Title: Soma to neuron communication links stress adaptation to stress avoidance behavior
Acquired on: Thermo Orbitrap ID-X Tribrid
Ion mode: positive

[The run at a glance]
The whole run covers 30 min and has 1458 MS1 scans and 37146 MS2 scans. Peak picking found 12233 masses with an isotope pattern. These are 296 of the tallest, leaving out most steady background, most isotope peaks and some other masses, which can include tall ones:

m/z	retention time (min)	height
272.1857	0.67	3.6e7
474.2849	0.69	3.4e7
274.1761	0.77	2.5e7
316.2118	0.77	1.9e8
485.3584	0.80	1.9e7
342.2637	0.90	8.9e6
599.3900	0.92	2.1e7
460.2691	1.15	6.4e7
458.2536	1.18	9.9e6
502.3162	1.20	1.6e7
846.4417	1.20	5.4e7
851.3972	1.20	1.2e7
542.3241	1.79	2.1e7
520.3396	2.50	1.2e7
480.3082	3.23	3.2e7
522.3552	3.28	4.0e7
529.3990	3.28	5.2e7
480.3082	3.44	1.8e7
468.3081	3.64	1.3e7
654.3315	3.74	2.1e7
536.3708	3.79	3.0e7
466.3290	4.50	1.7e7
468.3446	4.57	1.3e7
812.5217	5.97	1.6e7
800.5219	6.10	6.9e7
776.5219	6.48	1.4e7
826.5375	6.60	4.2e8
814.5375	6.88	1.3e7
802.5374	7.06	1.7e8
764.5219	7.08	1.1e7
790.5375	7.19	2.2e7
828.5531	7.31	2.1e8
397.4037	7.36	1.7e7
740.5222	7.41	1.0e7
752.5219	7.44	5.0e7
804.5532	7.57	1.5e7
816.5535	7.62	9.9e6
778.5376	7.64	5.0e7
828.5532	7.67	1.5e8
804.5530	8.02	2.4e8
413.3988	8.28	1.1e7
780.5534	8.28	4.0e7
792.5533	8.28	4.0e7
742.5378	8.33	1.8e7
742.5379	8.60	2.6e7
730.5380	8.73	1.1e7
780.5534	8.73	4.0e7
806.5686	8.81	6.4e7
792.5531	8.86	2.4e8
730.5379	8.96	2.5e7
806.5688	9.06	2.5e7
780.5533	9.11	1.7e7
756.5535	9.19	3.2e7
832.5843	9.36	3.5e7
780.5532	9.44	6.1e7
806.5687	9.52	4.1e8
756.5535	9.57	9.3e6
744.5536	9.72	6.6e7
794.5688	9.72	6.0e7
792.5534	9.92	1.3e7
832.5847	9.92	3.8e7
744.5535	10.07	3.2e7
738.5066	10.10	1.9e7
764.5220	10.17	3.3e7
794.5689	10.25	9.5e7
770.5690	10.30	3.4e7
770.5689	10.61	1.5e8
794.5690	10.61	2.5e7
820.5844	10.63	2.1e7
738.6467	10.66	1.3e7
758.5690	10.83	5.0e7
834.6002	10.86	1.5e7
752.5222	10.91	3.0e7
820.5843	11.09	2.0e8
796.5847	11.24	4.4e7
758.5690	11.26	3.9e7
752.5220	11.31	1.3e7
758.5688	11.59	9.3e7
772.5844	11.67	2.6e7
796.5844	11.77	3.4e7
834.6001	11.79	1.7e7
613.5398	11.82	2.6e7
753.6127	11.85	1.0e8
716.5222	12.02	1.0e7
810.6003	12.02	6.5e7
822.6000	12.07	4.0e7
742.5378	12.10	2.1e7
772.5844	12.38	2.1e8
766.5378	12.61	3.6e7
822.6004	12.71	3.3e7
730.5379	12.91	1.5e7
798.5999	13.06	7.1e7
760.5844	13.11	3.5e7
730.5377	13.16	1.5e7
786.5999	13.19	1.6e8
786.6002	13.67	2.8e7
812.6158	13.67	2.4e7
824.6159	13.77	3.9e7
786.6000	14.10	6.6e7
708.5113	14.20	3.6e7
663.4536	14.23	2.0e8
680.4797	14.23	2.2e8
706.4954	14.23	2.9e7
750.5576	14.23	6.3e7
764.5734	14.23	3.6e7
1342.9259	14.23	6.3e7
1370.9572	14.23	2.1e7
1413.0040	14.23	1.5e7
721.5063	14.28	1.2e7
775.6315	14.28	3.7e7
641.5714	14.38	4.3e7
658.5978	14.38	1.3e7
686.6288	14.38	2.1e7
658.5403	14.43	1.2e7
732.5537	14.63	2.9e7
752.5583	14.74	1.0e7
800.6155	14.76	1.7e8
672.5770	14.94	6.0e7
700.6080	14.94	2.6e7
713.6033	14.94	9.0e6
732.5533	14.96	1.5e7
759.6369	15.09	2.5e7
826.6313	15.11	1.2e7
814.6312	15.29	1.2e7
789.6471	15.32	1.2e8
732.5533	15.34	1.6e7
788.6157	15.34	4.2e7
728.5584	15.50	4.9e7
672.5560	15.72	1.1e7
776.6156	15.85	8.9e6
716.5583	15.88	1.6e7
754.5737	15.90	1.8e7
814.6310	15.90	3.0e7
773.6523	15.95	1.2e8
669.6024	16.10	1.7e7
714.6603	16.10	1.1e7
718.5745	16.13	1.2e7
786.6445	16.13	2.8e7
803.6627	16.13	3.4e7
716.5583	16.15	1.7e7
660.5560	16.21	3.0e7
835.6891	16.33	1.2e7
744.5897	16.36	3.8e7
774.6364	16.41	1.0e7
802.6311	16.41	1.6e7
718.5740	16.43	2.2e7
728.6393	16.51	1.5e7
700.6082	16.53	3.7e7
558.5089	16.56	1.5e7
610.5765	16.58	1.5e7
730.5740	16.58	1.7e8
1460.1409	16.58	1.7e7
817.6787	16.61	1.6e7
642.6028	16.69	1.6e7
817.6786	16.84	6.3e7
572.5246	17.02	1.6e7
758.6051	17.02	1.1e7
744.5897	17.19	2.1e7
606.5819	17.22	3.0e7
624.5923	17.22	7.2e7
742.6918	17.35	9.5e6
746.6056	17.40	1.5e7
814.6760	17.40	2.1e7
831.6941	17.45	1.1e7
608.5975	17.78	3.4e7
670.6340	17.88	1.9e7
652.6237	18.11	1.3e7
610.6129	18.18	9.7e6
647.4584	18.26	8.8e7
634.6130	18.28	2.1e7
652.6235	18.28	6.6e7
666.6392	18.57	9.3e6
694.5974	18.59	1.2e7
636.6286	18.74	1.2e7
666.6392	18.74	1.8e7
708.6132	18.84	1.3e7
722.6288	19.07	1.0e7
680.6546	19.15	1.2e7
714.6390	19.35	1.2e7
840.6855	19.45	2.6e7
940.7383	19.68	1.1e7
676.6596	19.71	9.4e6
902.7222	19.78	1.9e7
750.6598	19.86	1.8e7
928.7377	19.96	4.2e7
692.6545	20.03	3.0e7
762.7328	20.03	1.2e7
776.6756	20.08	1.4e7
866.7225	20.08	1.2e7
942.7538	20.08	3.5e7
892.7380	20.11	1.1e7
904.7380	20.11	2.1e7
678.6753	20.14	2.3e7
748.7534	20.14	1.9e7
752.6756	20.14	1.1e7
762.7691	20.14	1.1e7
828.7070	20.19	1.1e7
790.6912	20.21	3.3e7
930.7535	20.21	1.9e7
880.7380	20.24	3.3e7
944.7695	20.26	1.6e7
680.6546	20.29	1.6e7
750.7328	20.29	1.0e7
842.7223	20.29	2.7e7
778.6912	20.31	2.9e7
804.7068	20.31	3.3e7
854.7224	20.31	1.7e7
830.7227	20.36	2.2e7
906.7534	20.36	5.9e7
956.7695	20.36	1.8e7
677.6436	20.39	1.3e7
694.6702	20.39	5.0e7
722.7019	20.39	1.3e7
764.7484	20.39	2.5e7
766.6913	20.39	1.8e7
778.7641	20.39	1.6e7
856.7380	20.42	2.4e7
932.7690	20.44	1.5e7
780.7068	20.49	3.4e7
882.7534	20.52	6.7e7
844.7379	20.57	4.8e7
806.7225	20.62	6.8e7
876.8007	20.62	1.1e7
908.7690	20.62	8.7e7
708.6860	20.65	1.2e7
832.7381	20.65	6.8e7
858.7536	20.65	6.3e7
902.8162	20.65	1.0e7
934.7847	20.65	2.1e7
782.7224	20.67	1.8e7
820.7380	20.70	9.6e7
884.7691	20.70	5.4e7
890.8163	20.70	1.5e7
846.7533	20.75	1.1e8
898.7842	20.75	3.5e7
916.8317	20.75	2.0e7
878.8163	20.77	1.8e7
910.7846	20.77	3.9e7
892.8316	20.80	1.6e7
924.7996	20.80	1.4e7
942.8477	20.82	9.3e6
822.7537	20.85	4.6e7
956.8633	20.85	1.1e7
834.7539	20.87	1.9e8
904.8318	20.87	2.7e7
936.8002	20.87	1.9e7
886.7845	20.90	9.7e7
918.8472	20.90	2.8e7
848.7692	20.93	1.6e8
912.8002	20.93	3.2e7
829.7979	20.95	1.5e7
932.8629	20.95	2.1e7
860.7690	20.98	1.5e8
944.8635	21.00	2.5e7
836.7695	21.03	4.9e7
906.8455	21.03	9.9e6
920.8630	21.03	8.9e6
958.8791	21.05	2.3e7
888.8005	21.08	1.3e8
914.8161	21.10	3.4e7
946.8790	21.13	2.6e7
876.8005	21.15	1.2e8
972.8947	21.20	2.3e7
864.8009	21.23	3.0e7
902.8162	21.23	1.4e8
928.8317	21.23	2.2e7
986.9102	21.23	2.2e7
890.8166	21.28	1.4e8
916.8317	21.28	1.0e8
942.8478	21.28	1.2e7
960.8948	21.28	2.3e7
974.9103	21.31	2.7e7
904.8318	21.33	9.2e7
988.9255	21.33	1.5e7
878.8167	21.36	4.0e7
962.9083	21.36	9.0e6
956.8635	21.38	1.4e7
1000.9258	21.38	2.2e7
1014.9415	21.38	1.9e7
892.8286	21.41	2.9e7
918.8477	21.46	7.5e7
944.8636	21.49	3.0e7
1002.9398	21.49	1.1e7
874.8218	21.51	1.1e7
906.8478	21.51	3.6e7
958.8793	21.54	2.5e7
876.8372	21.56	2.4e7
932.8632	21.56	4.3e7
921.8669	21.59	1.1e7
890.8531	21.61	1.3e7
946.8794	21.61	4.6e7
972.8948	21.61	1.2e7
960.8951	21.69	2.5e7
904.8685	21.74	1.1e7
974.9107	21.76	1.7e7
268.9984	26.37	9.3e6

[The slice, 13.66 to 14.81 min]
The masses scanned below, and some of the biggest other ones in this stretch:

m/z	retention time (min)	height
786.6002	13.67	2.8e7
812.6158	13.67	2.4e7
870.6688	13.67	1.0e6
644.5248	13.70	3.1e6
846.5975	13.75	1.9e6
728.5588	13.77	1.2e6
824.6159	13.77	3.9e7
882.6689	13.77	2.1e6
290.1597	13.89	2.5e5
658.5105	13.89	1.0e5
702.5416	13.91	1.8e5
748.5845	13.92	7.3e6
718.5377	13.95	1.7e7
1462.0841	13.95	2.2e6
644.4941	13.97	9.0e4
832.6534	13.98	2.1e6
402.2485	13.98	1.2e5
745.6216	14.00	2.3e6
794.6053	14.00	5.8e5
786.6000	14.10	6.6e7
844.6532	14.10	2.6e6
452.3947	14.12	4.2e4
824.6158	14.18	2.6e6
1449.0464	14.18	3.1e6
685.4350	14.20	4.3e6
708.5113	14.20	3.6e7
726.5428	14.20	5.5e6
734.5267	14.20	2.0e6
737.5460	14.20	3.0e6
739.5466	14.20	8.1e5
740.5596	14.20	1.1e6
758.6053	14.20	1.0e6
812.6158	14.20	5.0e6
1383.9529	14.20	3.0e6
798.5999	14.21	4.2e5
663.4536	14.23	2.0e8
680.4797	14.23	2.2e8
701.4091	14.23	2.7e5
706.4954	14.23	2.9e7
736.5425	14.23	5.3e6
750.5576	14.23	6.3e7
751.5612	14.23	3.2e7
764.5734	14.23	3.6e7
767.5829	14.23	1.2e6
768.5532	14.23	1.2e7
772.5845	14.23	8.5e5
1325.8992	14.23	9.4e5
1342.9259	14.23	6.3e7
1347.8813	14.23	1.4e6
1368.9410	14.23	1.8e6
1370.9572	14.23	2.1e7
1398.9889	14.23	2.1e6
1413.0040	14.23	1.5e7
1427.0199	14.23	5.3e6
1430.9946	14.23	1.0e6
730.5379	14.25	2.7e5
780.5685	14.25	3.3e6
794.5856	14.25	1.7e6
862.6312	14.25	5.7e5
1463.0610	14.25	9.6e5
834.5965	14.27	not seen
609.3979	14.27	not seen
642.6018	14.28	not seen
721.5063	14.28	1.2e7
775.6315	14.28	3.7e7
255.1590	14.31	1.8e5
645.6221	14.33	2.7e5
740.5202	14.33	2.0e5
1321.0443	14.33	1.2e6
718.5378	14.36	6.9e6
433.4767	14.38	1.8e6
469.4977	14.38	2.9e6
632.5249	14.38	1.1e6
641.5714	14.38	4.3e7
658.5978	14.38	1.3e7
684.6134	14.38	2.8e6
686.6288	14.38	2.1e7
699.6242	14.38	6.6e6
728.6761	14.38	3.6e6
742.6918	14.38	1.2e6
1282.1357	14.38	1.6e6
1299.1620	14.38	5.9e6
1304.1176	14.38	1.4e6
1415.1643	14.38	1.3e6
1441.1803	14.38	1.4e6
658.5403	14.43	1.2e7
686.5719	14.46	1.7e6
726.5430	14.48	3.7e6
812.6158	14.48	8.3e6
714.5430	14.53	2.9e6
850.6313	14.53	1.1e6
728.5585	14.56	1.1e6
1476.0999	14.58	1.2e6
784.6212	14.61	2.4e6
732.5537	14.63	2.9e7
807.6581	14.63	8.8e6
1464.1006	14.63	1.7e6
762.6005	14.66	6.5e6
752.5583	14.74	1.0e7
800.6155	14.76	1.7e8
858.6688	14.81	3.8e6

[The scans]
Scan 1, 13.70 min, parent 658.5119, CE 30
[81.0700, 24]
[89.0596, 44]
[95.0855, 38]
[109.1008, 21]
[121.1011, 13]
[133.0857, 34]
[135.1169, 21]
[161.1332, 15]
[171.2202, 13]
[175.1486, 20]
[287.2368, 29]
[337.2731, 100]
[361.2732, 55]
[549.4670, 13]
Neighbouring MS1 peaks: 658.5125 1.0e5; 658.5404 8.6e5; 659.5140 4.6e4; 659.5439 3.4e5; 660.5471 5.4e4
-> Tentative composition C33H72NO11+. A better scan would help confirm this. Confidence 0.68. The spectrum may be mixed.
Possible structures for C33H68O11 [M+NH4]+ (probability):
- C13-Alcohol-10-ethoxylate, CCCCCCCCCCCCCOCCOCCOCCOCCOCCOCCOCCOCCOCCOCCO, p=0.17
- other, p=0.83
Peaks:
- 81.0700 C6H9+
- 89.0596 C4H9O2+
- 95.0855 C7H11+
- 109.1008 C8H13+
- 121.1011 C9H13+
- 133.0857 C6H13O3+
- 135.1169 C10H15+
- 175.1486 C13H19+
- 287.2368 C20H31O+
- 337.2731 C21H37O3+
- 361.2732 C23H37O3+

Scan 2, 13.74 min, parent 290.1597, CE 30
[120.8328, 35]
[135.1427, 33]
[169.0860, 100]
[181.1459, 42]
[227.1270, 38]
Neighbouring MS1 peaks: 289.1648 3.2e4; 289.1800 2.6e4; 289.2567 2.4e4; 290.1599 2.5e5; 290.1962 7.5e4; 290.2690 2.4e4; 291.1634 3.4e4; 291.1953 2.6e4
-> The ion is C13H24NO6+. A better scan would help confirm this. Confidence 0.95.
Peaks:
- 169.0860 C9H13O3+
- 227.1270 C12H19O4+

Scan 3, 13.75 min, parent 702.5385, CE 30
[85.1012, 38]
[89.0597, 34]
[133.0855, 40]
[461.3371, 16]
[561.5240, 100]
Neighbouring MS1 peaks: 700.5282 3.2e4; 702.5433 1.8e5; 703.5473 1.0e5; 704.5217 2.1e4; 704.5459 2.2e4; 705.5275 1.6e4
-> Small ions: 133.0855 C6H13O3+, 89.0597 C4H9O2+, 85.1012 C6H13+. Commonly read as 133.0855 (polyethylene glycol unit), 89.0597 (polyethylene glycol unit), though other structures fit.

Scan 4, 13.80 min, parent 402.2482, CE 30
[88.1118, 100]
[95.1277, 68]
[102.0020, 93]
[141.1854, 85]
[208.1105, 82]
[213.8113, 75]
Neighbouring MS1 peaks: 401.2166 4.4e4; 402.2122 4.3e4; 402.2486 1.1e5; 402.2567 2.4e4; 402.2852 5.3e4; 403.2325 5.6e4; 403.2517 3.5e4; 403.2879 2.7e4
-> Tentative composition C20H36NO7+. This ion alone may not settle the call. Some main peaks are unassigned, so the spectrum may be mixed. The spectrum may be mixed.

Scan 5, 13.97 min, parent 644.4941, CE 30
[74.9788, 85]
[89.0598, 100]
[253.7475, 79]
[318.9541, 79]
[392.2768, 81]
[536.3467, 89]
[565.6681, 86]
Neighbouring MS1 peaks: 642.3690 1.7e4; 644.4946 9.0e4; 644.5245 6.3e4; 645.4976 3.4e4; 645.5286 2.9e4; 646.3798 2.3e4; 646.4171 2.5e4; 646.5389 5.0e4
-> Tentative composition C32H70NO11+. A better scan would help confirm this. Some main peaks are unassigned, so the spectrum may be mixed.

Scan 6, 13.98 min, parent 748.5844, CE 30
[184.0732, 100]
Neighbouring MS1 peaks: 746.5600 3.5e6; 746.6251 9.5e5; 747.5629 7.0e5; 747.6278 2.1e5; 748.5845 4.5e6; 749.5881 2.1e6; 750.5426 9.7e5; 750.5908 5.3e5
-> Likely formula C41H82NO8P ([M+H]+, ion C41H83NO8P+). Confidence 0.99.
Peaks:
- 184.0732 C5H15NO4P+

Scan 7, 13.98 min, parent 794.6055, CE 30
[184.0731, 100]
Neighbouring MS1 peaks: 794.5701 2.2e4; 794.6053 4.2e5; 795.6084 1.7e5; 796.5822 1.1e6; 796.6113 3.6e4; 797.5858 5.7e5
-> Likely formula C46H84NO7P ([M+H]+, ion C46H85NO7P+). Confidence 0.96.
Peaks:
- 184.0731 C5H15NO4P+

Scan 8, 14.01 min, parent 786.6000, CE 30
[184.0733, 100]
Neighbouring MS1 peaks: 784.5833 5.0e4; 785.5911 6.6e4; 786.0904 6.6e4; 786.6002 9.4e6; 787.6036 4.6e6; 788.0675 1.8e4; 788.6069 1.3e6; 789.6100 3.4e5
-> The ion is C44H85NO8P+. Confidence 1.00.
Peaks:
- 184.0733 C5H15NO4P+

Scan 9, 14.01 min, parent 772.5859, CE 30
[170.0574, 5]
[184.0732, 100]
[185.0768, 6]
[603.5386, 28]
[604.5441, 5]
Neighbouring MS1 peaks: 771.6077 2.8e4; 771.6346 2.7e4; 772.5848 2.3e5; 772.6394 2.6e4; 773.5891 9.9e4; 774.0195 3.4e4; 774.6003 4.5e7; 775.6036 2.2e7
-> The ion is C43H83NO8P+. Confidence 0.99.
Peaks:
- 170.0574 C4H13NO4P+
- 184.0732 C5H15NO4P+

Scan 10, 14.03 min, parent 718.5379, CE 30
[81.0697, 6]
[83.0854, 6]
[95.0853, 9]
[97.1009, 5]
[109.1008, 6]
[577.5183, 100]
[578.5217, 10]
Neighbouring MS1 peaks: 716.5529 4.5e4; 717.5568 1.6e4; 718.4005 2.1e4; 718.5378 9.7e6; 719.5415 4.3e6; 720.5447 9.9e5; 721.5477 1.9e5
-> Fragments are those of a phosphatidylethanolamine. Mass fits PE 34:1, C39H76NO8P, as [M+H]+. Sum composition; the individual chains are not resolved.
Peaks:
- 81.0697 C6H9+
- 83.0854 C6H11+
- 95.0853 C7H11+
- 97.1009 C7H13+
- 109.1008 C8H13+
- 577.5183 C37H69O4+

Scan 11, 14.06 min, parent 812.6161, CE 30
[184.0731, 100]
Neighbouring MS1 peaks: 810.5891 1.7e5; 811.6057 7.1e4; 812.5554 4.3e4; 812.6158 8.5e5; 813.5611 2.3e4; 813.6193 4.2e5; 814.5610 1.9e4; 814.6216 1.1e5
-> [M+H]+ of PC 38:3, C46H86NO8P. Confidence 0.96.
Peaks:
- 184.0731 C5H15NO4P+

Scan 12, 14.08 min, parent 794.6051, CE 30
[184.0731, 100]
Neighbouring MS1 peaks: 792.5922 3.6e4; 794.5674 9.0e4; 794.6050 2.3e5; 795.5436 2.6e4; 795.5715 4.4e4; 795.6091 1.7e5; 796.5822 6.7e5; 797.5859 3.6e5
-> Level 3: PC O-38:5 | C46H84NO7P | [M+H]+.
Peaks:
- 184.0731 C5H15NO4P+

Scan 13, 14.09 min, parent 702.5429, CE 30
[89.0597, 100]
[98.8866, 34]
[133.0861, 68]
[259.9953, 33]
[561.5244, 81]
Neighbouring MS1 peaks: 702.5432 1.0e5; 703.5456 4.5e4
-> The ion is C39H77NO7P+. Confidence 0.90.
Peaks:
- 561.5244 C37H69O3+

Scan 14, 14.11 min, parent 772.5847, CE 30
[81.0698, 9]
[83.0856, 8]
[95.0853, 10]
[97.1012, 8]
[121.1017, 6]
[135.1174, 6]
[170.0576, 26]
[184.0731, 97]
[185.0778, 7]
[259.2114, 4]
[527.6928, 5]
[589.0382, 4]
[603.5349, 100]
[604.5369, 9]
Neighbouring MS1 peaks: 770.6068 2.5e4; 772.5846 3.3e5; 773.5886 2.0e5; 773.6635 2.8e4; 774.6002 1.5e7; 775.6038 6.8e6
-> The ion is C43H83NO8P+. Confidence 0.99.
Peaks:
- 81.0698 C6H9+
- 83.0856 C6H11+
- 95.0853 C7H11+
- 97.1012 C7H13+
- 121.1017 C9H13+
- 135.1174 C10H15+
- 170.0576 C4H13NO4P+
- 184.0731 C5H15NO4P+
- 603.5349 C39H71O4+

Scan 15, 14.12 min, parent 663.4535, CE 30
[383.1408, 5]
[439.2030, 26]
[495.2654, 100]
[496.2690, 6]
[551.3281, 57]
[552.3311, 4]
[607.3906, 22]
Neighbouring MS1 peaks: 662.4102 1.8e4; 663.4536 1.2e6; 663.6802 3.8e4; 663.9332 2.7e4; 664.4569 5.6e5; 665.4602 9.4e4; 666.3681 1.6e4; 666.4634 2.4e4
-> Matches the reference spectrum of Tris(2,4-di-tert-butylphenyl)phosphate. Formula C42H63O4P, ion [M+H]+, structure CC(C)(C)c1ccc(OP(=O)(Oc2ccc(C(C)(C)C)cc2C(C)(C)C)Oc2ccc(C(C)(C)C)cc2C(C)(C)C)c(C(C)(C)C)c1. Stereochemistry is not determined.
Peaks:
- 383.1408 C22H24O4P+
- 439.2030 C26H32O4P+
- 495.2654 C30H40O4P+
- 551.3281 C34H48O4P+
- 607.3906 C38H56O4P+

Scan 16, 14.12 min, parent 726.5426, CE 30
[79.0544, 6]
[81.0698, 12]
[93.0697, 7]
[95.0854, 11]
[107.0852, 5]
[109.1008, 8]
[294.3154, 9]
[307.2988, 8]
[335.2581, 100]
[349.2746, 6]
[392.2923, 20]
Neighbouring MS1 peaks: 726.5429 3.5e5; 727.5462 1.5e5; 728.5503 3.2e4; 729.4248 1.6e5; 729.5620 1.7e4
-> The ion is C41H77NO7P+. Confidence 0.98.
Peaks:
- 79.0544 C6H7+
- 81.0698 C6H9+
- 93.0697 C7H9+
- 95.0854 C7H11+
- 107.0852 C8H11+
- 109.1008 C8H13+
- 294.3154 C20H40N+
- 307.2988 C21H39O+
- 335.2581 C21H35O3+
- 392.2923 C20H43NO4P+

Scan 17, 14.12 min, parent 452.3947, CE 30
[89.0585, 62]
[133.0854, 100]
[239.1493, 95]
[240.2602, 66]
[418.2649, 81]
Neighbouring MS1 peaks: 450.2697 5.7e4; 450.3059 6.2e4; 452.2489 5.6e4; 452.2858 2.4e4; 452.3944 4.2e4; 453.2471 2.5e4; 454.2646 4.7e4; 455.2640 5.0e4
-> Tentative composition C24H54NO6+. The spectrum may be mixed.

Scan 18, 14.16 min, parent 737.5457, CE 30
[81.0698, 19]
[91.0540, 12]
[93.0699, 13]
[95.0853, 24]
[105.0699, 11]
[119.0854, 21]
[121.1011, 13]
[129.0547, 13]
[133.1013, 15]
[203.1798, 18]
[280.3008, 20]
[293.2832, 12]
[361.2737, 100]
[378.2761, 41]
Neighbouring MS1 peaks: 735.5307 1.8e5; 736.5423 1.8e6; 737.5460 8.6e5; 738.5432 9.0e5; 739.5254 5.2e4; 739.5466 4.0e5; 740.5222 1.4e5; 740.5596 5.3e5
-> Small ions: 133.1013 C10H13+, 129.0547 C6H9O3+, 121.1011 C9H13+, 119.0854 C9H11+, 105.0699 C8H9+, 95.0853 C7H11+, 93.0699 C7H9+, 91.0540 C7H7+, 81.0698 C6H9+.

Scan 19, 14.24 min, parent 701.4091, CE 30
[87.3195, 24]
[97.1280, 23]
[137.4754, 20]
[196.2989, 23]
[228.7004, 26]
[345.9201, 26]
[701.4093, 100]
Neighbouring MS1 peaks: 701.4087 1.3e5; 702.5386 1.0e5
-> Comes out with scan 15, and the two masses fit one molecule, C42H63O4P, as [M+H]+ there and [M+K]+ here. So this ion is probably C42H63KO4P+.

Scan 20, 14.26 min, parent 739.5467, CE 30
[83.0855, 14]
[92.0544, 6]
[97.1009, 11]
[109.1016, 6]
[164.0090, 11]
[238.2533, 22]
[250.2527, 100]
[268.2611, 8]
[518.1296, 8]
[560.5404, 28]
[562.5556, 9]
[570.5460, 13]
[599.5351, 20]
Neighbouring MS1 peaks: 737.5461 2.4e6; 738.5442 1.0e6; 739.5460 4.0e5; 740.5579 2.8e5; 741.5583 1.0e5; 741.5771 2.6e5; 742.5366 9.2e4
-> The ion is C42H77NO7P+. Confidence 0.93. Likely class: Glycerophospholipids. What was isolated is the M+1 isotope of that ion.

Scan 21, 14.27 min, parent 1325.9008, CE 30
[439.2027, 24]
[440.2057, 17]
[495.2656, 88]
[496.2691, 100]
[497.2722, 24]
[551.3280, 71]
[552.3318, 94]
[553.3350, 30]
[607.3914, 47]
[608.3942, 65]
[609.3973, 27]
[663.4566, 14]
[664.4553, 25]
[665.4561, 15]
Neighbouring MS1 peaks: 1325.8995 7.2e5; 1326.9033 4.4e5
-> Comes out with scan 15, and together they fit one molecule, C42H63O4P, as [M+H]+ there and [2M+H]+ here. The ion is then C84H127O8P2+.

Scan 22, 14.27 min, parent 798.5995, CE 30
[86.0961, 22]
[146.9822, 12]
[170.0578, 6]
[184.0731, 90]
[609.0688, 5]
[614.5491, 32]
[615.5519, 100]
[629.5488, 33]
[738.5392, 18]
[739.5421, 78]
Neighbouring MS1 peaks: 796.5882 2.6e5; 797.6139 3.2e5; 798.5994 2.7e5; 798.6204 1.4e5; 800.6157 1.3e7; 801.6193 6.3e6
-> Tentative composition C45H85NO8P+.

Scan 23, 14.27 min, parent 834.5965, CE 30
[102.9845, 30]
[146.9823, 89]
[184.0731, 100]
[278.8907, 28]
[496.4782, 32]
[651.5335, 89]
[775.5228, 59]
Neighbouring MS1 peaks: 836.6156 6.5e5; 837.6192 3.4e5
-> Tentative composition C46H86NNaO8P+. Confidence 0.88. Likely class: Glycerophospholipids. This ion alone may not settle the call.
Peaks:
- 146.9823 C2H5NaO4P+
- 651.5335 C43H71O4+
- 775.5228 C43H77NaO8P+

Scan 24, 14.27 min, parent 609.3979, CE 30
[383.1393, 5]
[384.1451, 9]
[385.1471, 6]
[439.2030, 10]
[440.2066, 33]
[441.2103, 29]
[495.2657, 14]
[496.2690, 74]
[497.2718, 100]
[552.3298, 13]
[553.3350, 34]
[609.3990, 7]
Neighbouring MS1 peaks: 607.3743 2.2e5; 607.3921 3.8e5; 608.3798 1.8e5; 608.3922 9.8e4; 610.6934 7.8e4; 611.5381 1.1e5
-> Tentative composition C38H56O4P+. What was isolated is the M+2 isotope of that ion.

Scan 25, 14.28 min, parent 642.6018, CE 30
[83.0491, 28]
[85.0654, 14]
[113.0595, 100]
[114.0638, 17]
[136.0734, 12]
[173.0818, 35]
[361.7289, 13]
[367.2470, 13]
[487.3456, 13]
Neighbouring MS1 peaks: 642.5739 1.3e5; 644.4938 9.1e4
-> Tentative composition C39H80NO5+. A better scan would help confirm this. Confidence 0.86.
Peaks:
- 83.0491 C5H7O+
- 85.0654 C5H9O+
- 113.0595 C6H9O2+

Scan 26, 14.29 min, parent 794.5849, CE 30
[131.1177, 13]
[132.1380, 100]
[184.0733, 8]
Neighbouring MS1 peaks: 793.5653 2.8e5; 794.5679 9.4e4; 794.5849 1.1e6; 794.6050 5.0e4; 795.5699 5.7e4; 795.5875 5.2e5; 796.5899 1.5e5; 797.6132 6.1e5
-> Small ions: 132.1380 C7H18NO+, 131.1177 C6H15N2O+.

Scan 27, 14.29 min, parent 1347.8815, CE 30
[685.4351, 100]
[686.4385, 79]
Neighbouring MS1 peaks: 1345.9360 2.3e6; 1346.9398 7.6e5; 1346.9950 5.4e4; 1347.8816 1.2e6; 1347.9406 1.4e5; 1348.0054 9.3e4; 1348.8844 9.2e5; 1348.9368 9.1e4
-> Appears at about the same time as scan 15, and the two masses fit one molecule, C42H63O4P, as [M+H]+ there and [2M+Na]+ here. So this ion is probably C84H126NaO8P2+.

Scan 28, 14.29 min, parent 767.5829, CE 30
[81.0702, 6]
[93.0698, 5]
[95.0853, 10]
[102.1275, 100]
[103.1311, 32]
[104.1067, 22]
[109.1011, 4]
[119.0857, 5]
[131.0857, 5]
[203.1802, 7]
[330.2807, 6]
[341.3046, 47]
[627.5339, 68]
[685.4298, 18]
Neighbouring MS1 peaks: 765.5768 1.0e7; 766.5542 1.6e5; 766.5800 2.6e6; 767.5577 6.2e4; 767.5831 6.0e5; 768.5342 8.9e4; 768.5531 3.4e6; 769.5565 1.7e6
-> Small ions: 131.0857 C10H11+, 119.0857 C9H11+, 104.1067 C5H14NO+, 102.1275 C6H16N+, 95.0853 C7H11+, 93.0698 C7H9+, 81.0702 C6H9+. Commonly read as 104.1067 (choline), though other structures fit.

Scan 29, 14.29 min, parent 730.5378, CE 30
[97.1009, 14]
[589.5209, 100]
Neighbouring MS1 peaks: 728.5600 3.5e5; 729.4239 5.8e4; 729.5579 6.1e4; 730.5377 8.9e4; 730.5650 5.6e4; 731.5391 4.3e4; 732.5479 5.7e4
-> The ion is C40H77NO8P+. A better scan would help confirm this.

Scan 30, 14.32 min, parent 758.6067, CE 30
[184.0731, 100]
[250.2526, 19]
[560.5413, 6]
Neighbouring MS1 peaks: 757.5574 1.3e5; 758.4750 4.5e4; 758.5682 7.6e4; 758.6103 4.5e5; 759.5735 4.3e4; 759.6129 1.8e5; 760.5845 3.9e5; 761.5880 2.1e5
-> Tentative composition C43H85NO7P+. Confidence 0.87. Likely class: Glycerophospholipids.
Peaks:
- 184.0731 C5H15NO4P+
- 250.2526 C17H32N+

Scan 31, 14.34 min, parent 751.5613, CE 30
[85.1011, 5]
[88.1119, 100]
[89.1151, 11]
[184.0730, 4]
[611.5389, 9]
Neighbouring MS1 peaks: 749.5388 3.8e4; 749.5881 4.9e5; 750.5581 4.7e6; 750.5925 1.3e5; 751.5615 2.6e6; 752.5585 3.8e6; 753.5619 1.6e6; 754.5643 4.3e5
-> Small ions: 88.1119 C5H14N+.

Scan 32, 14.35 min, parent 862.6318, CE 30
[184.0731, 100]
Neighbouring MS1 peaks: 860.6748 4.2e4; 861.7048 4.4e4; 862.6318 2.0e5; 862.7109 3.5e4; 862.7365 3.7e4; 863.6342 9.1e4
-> Likely formula C50H88NO8P ([M+H]+, ion C50H89NO8P+). Confidence 0.86.
Peaks:
- 184.0731 C5H15NO4P+

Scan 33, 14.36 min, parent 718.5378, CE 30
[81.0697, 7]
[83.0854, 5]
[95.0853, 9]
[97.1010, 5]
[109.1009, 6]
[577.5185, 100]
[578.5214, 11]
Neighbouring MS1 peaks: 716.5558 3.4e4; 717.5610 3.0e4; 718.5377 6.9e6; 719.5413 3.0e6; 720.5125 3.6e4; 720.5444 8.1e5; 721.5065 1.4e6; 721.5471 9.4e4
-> phosphatidylethanolamine; PE 34:1; C39H76NO8P; [M+H]+. Sum composition; the individual chains are not resolved.
Peaks:
- 81.0697 C6H9+
- 83.0854 C6H11+
- 95.0853 C7H11+
- 97.1010 C7H13+
- 109.1009 C8H13+
- 577.5185 C37H69O4+

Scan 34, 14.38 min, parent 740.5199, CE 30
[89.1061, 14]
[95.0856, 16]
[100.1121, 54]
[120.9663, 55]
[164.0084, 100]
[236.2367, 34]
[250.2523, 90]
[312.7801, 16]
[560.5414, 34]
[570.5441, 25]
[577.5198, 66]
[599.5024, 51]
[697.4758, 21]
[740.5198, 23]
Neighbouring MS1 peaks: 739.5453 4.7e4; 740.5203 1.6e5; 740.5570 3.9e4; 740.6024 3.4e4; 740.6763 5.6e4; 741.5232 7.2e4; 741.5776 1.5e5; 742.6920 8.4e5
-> Appears at about the same time as scan 33, and together they fit one molecule, C39H76NO8P, as [M+H]+ there and [M+Na]+ here. A weak lead: PE 34:1, C39H76NO8P, [M+Na]+. Confidence 0.68.
Peaks:
- 95.0856 C7H11+
- 100.1121 C6H14N+
- 164.0084 C2H8NNaO4P+
- 236.2367 C16H30N+
- 250.2523 C17H32N+
- 570.5441 C35H72NO4+
- 697.4758 C37H71NaO8P+
- 740.5198 precursor

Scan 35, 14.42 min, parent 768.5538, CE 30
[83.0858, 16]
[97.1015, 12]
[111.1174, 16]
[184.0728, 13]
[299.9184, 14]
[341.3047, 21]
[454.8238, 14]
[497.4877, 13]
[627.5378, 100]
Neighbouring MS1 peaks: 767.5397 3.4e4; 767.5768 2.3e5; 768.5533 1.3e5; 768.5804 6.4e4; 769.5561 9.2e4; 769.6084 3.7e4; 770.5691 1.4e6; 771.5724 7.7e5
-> The ion is C43H79NO8P+.

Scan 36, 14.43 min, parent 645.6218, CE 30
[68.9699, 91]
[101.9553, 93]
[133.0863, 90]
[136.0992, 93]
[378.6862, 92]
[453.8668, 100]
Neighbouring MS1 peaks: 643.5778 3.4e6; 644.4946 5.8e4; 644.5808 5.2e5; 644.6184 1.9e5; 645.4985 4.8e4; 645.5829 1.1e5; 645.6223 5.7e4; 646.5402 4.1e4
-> Likely inorganic or metal-containing ion. Confidence 0.65. The spectrum may be mixed.

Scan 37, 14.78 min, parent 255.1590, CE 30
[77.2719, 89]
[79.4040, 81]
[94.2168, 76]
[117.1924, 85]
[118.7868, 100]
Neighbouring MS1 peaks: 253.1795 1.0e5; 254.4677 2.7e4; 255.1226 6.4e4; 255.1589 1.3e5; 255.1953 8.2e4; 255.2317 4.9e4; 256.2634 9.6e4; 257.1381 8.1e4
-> Tentative composition C14H23O4+. A better scan would help confirm this. Some main peaks are unassigned, so the spectrum may be mixed. The spectrum may be mixed.

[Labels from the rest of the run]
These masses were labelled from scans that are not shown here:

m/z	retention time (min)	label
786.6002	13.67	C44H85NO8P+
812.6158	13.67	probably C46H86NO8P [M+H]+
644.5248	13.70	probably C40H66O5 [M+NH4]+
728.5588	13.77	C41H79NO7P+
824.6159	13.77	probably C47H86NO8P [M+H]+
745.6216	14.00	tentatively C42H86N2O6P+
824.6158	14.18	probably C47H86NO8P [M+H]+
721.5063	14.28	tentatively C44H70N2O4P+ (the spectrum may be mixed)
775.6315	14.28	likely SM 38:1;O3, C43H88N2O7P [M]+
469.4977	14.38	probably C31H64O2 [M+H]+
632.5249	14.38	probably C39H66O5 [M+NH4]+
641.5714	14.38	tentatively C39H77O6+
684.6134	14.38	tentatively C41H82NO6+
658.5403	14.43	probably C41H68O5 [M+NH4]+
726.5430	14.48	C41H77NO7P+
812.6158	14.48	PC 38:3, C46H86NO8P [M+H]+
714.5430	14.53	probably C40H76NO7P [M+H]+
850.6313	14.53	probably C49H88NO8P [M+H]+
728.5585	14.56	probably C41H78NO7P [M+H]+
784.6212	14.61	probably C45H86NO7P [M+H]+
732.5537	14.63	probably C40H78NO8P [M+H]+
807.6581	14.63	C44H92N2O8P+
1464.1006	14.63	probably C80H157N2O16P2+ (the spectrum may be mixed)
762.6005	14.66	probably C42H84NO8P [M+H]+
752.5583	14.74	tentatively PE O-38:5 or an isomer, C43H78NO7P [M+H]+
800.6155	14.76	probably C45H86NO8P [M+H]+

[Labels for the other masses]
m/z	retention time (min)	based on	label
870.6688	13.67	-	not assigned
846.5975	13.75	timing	probably [M+Na]+ of the molecule that gives 824.6159 (C47H86NO8P)
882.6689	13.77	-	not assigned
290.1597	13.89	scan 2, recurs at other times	probably C13H24NO6+ (perhaps background, or a peak's tail)
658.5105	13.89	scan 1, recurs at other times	tentatively C33H72NO11+ (the spectrum may be mixed) (perhaps background, or a peak's tail)
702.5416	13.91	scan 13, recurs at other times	C39H77NO7P+ (perhaps background, or a peak's tail)
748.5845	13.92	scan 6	probably C41H82NO8P [M+H]+
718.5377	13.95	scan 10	PE 34:1, C39H76NO8P [M+H]+
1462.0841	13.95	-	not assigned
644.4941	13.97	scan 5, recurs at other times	tentatively C32H70NO11+ (the spectrum may be mixed) (perhaps background, or a peak's tail)
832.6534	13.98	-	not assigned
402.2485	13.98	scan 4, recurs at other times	tentatively C20H36NO7+ (the spectrum may be mixed) (perhaps background, or a peak's tail)
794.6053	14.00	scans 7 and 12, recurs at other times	PC O-38:5, C46H84NO7P [M+H]+ (perhaps background, or a peak's tail)
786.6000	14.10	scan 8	C44H85NO8P+
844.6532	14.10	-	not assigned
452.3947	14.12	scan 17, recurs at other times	tentatively C24H54NO6+ (the spectrum may be mixed) (perhaps background, or a peak's tail)
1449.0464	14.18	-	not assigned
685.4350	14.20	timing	probably [M+Na]+ of the molecule that gives 663.4536 (putatively Tris(2,4-di-tert-butylphenyl)phosphate), usually a lab contaminant
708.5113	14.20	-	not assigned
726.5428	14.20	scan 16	C41H77NO7P+
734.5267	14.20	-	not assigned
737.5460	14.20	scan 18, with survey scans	probably an isotope peak of 736.5425
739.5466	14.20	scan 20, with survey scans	probably an isotope peak of 736.5425
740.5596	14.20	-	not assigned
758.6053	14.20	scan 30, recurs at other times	tentatively C43H85NO7P+ (perhaps background, or a peak's tail)
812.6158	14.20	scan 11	PC 38:3, C46H86NO8P [M+H]+
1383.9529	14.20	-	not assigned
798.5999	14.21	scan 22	tentatively C45H85NO8P+
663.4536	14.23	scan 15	putatively Tris(2,4-di-tert-butylphenyl)phosphate, C42H63O4P [M+H]+, usually a lab contaminant
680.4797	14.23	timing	probably [M+NH4]+ of the molecule that gives 663.4536 (putatively Tris(2,4-di-tert-butylphenyl)phosphate), usually a lab contaminant
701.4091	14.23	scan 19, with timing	probably [M+K]+ of the molecule that gives 663.4536 (putatively Tris(2,4-di-tert-butylphenyl)phosphate), usually a lab contaminant
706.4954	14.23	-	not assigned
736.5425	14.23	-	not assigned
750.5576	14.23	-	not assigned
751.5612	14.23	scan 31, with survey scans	probably an isotope peak of 750.5576
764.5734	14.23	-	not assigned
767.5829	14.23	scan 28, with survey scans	probably an isotope peak of 764.5734
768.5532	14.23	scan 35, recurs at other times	probably C43H79NO8P+ (perhaps background, or a peak's tail)
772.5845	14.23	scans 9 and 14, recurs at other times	C43H83NO8P+ (perhaps background, or a peak's tail)
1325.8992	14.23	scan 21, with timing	probably [2M+H]+ of the molecule that gives 663.4536 (putatively Tris(2,4-di-tert-butylphenyl)phosphate), usually a lab contaminant
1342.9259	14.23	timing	probably [2M+NH4]+ of the molecule that gives 663.4536 (putatively Tris(2,4-di-tert-butylphenyl)phosphate), usually a lab contaminant
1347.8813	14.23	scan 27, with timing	probably [2M+Na]+ of the molecule that gives 663.4536 (putatively Tris(2,4-di-tert-butylphenyl)phosphate), usually a lab contaminant
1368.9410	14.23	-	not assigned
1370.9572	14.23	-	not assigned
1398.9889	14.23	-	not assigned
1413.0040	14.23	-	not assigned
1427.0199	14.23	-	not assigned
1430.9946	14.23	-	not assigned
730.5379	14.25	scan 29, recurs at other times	probably C40H77NO8P+ (perhaps background, or a peak's tail)
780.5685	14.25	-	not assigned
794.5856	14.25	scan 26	not assigned
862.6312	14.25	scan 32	probably C50H88NO8P [M+H]+
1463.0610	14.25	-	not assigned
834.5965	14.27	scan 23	tentatively C46H86NNaO8P+ (not in the survey scan, so doubtful)
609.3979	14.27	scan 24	perhaps an isotope peak of C38H56O4P+ (not in the survey scan, so doubtful)
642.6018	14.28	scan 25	tentatively C39H80NO5+ (not in the survey scan, so doubtful)
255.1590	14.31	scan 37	tentatively C14H23O4+ (the spectrum may be mixed)
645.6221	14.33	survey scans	probably an isotope peak of 644.6187
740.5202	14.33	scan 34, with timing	probably [M+Na]+ of the molecule that gives 718.5378 (PE 34:1)
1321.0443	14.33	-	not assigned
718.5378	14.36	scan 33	PE 34:1, C39H76NO8P [M+H]+
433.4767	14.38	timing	probably [M+H-2H2O]+ of the molecule that gives 469.4977 (C31H64O2)
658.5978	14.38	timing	probably [M+NH4]+ of the molecule that gives 641.5714 (tentatively C39H76O6)
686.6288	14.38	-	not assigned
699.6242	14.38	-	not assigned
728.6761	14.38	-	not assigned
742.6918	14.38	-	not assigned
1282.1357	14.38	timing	probably [2M+H]+ of the molecule that gives 641.5714 (tentatively C39H76O6)
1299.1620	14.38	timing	probably [2M+NH4]+ of the molecule that gives 641.5714 (tentatively C39H76O6)
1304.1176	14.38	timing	probably [2M+Na]+ of the molecule that gives 641.5714 (tentatively C39H76O6)
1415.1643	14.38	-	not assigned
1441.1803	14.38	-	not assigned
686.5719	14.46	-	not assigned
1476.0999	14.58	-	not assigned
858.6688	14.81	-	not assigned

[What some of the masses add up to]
- At 13.77 min, 2 masses probably come from one molecule, C47H86NO8P: 824.6159 [M+H]+ and 846.5975 [M+Na]+.
- At 14.23 min, 7 masses probably come from one molecule, putatively Tris(2,4-di-tert-butylphenyl)phosphate (C42H63O4P), usually a lab contaminant: 663.4536 [M+H]+, 685.4350 [M+Na]+, 680.4797 [M+NH4]+, 701.4091 [M+K]+, 1325.8992 [2M+H]+, 1347.8813 [2M+Na]+ and 1342.9259 [2M+NH4]+.
- At 14.36 min, 2 masses probably come from one molecule, PE 34:1 (C39H76NO8P): 718.5378 [M+H]+ and 740.5202 [M+Na]+.
- At 14.38 min, 2 masses probably come from one molecule, C31H64O2: 469.4977 [M+H]+ and 433.4767 [M+H-2H2O]+.
- At 14.38 min, 5 masses probably come from one molecule, C39H76O6: 641.5714 [M+H]+, 658.5978 [M+NH4]+, 1282.1357 [2M+H]+, 1304.1176 [2M+Na]+ and 1299.1620 [2M+NH4]+.